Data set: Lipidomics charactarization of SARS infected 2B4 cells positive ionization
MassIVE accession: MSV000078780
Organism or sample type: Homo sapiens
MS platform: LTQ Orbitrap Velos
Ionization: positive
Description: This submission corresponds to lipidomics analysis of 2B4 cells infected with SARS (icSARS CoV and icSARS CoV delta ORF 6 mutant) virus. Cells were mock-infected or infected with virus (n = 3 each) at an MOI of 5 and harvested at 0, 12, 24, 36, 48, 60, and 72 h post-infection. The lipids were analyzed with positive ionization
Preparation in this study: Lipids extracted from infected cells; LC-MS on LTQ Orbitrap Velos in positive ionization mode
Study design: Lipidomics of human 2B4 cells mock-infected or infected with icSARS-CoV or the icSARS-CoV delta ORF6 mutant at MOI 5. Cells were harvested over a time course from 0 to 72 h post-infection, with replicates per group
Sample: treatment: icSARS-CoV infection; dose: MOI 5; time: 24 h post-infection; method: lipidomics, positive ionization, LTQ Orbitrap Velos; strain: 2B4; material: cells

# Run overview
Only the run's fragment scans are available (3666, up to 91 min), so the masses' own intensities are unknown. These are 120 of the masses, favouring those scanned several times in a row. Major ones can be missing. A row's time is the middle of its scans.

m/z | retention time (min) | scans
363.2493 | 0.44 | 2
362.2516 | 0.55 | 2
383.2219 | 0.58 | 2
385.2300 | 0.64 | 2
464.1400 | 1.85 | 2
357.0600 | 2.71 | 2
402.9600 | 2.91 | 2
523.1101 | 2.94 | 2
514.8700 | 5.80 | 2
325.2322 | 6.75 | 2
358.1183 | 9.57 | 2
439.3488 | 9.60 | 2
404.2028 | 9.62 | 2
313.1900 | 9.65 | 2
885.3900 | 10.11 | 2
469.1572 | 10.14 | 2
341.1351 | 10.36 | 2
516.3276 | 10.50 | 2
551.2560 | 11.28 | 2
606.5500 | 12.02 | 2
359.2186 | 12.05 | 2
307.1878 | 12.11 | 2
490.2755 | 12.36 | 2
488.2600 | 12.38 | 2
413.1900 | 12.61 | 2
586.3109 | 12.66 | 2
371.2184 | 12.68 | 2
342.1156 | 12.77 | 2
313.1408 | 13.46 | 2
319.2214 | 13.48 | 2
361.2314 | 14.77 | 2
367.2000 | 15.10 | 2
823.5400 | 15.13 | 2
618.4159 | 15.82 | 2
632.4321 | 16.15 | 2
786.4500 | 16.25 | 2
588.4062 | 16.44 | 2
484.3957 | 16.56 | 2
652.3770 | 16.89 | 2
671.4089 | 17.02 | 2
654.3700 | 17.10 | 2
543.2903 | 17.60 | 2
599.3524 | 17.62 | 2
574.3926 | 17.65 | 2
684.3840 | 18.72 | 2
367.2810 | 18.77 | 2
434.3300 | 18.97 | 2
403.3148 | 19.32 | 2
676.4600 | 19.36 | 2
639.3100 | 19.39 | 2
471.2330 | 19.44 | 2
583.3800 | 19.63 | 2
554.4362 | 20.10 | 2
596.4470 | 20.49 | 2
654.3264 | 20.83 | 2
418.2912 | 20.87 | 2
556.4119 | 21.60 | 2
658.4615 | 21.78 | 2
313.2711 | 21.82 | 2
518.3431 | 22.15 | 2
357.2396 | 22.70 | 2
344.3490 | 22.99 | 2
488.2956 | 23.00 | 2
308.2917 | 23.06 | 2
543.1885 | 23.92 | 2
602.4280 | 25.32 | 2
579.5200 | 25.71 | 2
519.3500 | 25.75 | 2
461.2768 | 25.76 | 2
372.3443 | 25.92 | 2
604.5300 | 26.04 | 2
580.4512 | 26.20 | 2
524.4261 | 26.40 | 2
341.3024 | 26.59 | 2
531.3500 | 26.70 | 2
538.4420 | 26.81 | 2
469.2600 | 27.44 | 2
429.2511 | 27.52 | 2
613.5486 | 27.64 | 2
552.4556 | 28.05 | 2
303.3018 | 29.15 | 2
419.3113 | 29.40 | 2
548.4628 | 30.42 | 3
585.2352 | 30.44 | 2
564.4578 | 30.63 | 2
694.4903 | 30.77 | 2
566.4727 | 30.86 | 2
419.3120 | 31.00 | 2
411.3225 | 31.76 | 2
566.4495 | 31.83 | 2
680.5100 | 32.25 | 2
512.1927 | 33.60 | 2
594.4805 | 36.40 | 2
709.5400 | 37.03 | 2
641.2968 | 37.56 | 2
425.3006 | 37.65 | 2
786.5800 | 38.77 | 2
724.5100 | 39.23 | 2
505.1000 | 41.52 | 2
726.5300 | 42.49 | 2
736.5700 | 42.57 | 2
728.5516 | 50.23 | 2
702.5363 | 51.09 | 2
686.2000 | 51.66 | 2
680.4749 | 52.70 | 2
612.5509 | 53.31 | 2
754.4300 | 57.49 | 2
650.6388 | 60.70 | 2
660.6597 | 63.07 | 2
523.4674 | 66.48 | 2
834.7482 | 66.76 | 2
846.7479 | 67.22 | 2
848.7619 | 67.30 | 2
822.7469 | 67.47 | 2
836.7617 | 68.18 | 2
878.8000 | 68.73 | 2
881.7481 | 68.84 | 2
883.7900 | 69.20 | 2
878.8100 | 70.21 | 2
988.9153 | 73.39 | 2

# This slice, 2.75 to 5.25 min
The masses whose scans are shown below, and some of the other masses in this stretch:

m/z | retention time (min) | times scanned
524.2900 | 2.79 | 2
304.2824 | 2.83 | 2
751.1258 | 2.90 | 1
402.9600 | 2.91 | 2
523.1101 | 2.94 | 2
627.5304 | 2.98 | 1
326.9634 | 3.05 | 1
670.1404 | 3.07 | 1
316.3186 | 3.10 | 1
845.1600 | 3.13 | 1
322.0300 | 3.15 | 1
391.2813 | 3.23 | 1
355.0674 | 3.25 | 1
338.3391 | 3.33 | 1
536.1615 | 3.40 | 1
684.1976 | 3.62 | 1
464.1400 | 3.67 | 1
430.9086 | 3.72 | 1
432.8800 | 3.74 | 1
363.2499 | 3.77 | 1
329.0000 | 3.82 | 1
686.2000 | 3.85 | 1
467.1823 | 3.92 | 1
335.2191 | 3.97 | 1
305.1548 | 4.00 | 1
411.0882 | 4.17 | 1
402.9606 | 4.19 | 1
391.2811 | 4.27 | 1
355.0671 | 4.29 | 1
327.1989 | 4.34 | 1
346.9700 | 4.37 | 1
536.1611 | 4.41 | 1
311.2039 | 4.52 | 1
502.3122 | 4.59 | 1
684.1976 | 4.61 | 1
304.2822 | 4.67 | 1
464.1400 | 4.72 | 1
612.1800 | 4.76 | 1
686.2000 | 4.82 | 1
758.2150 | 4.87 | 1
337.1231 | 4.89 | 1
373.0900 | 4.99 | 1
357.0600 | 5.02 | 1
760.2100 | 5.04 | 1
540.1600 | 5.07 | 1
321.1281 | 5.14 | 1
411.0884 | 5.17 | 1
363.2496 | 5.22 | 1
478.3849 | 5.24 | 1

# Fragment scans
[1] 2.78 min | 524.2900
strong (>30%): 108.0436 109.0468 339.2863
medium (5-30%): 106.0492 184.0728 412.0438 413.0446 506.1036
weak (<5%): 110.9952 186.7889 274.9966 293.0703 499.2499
Low-mass fragments fit 108.0436 C6H6NO+, 106.0492 C3H8NO3+.

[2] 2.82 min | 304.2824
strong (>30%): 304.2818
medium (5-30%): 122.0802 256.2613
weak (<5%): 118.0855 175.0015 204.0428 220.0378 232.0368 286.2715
[M+H]+ of C17H37NO3; a weak lead is N,N-bis(2-hydroxyethyl)tridecan-1-amine oxide, CCCCCCCCCCCCC[N+]([O-])(CCO)CCO or something close to it. Confidence 0.66. Class: Organonitrogen compounds.
Peak formulas, by exact mass: m/z 118.0855 C5H12NO2+ | m/z 122.0802 C4H12NO3+ | m/z 256.2613 C16H34NO+ | m/z 286.2715 C17H36NO2+ | m/z 304.2818 precursor

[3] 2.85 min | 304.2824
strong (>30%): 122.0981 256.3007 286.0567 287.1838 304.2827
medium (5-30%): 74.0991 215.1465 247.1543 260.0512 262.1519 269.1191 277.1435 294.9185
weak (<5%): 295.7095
Composition C17H38NO3+; not identified further. A better scan would help confirm this. Much of the strong signal is not assigned to this ion.

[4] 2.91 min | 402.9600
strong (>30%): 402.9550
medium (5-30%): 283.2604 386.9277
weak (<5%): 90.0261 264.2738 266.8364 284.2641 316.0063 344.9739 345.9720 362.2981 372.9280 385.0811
Likely inorganic or metal-containing ion. A better scan would help confirm this. Confidence 0.78.

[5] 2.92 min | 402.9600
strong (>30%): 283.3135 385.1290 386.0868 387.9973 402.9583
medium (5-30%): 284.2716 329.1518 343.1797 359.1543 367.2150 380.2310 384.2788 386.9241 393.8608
Likely inorganic or metal-containing ion. A better scan would help confirm this. Confidence 0.78.

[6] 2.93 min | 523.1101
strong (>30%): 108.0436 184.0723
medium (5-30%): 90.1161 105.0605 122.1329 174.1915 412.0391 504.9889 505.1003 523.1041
Neutral losses: H2O to 505.1003. Low-mass fragments fit 108.0436 C6H6NO+.

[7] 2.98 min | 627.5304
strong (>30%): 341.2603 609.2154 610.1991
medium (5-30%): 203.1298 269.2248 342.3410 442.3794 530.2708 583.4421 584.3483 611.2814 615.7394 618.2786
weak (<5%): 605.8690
Ion formula probably C41H71O4+. Much of the strong signal is not assigned to this ion.

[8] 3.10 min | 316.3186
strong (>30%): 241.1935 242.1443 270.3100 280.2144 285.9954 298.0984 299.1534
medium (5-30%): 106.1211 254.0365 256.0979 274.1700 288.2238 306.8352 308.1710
Ion formula probably C19H42NO2+. Much of the strong signal is not assigned to this ion.

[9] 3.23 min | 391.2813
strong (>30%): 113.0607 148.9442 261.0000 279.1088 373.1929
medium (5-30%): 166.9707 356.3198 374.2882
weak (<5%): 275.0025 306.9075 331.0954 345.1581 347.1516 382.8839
Ion formula probably C24H39O4+. A better scan would help confirm this. Much of the strong signal is not assigned to this ion.

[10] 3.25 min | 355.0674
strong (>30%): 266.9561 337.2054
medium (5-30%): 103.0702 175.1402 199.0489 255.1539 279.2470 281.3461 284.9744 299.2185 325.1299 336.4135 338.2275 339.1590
Likely siloxane background ion. A better scan would help confirm this. Confidence 0.93.

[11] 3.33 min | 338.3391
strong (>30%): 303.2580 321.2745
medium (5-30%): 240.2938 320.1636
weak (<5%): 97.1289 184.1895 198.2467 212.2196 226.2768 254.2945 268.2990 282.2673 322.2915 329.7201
Ion formula probably C22H44NO+. A better scan would help confirm this. Much of the strong signal is not assigned to this ion.

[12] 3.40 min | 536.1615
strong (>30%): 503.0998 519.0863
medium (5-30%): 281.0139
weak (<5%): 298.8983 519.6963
Likely siloxane background ion. A better scan would help confirm this. Confidence 0.93.

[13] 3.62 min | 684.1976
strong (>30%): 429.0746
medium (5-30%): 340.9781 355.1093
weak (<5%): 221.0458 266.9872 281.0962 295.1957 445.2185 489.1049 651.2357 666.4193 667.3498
Likely siloxane background ion. A better scan would help confirm this. Confidence 0.93.

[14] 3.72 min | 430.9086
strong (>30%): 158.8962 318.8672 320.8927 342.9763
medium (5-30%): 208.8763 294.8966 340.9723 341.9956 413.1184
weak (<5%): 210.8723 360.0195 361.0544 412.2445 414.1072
Likely inorganic or metal-containing ion. Confidence 0.65.

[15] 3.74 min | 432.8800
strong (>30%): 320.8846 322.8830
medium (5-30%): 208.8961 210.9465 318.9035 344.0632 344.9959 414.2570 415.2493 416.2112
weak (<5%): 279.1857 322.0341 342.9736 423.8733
Likely inorganic or metal-containing ion. A better scan would help confirm this. Confidence 0.75.

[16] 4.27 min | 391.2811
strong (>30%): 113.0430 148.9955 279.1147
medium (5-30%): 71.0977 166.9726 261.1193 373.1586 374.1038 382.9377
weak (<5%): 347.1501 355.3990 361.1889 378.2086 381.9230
Ion formula probably C24H39O4+. A better scan would help confirm this. Much of the strong signal is not assigned to this ion.

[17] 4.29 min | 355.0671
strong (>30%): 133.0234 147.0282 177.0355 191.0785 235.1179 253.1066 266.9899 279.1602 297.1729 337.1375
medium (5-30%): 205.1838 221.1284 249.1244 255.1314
Likely siloxane background ion. A better scan would help confirm this. Confidence 0.93.

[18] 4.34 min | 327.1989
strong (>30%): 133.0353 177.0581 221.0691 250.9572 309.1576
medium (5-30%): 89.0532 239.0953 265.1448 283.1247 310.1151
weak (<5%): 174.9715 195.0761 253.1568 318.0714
Composition C14H31O8+; not identified further. A better scan would help confirm this. Much of the strong signal is not assigned to this ion.

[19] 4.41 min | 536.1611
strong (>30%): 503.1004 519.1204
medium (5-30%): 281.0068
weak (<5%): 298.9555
Likely siloxane background ion. A better scan would help confirm this. Confidence 0.93.

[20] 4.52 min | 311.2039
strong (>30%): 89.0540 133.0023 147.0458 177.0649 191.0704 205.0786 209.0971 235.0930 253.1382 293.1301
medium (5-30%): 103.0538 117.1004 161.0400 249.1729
Ion formula probably C14H31O7+. A better scan would help confirm this. Much of the strong signal is not assigned to this ion.

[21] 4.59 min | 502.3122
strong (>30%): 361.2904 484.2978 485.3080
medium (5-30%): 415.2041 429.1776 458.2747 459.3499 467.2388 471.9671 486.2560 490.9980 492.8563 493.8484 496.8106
Ion formula probably C29H44NO6+. A better scan would help confirm this.

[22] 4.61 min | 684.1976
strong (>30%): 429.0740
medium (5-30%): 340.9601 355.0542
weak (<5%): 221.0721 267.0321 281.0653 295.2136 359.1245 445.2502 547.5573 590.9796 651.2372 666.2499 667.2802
Likely siloxane background ion. A better scan would help confirm this. Confidence 0.93.

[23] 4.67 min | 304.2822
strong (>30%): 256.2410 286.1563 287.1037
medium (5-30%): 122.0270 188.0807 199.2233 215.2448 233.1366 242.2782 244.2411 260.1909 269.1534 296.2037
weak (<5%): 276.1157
Composition C17H38NO3+; not identified further. A better scan would help confirm this. Much of the strong signal is not assigned to this ion.

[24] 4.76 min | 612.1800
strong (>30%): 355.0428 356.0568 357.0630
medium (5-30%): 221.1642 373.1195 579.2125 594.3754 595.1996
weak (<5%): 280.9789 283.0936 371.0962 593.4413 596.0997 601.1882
Likely siloxane background ion. A better scan would help confirm this. Confidence 0.93.

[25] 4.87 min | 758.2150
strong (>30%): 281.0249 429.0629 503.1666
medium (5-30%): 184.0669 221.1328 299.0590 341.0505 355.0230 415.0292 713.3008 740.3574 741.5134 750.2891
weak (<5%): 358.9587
Likely siloxane background ion. A better scan would help confirm this. Confidence 0.93.

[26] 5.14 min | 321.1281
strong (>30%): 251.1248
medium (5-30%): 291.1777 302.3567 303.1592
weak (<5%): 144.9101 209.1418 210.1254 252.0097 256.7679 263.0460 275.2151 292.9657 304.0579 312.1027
Ion formula probably C15H22NaO6+. A better scan would help confirm this. Confidence 0.71.
Peak formulas, by exact mass: m/z 251.1248 C14H19O4+

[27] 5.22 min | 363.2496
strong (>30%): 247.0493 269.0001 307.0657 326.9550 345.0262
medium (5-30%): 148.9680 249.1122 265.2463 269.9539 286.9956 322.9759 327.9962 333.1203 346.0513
Ion formula probably C22H35O4+. Much of the strong signal is not assigned to this ion.

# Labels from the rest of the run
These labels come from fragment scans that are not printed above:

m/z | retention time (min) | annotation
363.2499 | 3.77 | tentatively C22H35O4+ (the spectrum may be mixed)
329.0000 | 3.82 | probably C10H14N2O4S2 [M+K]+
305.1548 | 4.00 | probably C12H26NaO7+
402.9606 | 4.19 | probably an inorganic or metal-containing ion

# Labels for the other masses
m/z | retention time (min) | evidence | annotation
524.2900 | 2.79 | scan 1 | not assigned
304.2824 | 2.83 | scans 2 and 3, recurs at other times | tentatively N,N-bis(2-hydroxyethyl)tridecan-1-amine oxide or an isomer, C17H37NO3 [M+H]+, usually a lab contaminant (perhaps background, or a peak's tail)
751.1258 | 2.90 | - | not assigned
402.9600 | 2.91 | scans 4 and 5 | probably an inorganic or metal-containing ion
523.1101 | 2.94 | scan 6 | not assigned
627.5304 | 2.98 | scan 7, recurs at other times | tentatively C41H71O4+ (the spectrum may be mixed) (perhaps background, or a peak's tail)
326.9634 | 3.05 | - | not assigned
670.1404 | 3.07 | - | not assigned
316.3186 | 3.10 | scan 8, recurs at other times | tentatively C19H42NO2+ (the spectrum may be mixed) (perhaps background, or a peak's tail)
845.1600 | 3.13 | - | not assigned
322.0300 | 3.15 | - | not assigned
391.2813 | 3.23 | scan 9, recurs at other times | tentatively C24H39O4+ (the spectrum may be mixed) (perhaps background, or a peak's tail)
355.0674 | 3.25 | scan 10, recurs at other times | probably a siloxane background ion (perhaps background, or a peak's tail)
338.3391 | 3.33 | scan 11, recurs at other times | tentatively C22H44NO+ (the spectrum may be mixed) (perhaps background, or a peak's tail)
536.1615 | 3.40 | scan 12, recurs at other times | probably a siloxane background ion (perhaps background, or a peak's tail)
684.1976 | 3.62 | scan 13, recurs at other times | probably a siloxane background ion (perhaps background, or a peak's tail)
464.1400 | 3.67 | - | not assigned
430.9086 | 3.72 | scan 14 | probably an inorganic or metal-containing ion
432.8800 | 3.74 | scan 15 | probably an inorganic or metal-containing ion
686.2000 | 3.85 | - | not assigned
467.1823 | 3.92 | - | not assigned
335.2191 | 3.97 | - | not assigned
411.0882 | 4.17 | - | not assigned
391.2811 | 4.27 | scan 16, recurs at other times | tentatively C24H39O4+ (the spectrum may be mixed) (perhaps background, or a peak's tail)
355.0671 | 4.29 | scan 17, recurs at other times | probably a siloxane background ion (perhaps background, or a peak's tail)
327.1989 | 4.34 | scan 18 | probably C14H31O8+ (the spectrum may be mixed)
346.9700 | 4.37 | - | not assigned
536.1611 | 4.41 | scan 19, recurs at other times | probably a siloxane background ion (perhaps background, or a peak's tail)
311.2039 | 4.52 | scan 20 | tentatively C14H31O7+ (the spectrum may be mixed)
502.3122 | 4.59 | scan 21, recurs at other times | tentatively C29H44NO6+ (perhaps background, or a peak's tail)
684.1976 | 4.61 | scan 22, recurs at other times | probably a siloxane background ion (perhaps background, or a peak's tail)
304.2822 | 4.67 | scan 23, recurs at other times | probably C17H38NO3+ (the spectrum may be mixed) (perhaps background, or a peak's tail)
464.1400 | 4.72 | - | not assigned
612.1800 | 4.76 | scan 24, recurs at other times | probably a siloxane background ion (perhaps background, or a peak's tail)
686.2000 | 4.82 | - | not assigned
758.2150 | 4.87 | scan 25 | probably a siloxane background ion
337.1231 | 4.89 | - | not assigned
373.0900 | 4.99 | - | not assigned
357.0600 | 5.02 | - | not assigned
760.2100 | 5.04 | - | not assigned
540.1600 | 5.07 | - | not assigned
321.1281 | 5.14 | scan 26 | tentatively C15H22NaO6+
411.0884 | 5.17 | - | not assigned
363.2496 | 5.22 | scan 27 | tentatively C22H35O4+ (the spectrum may be mixed)
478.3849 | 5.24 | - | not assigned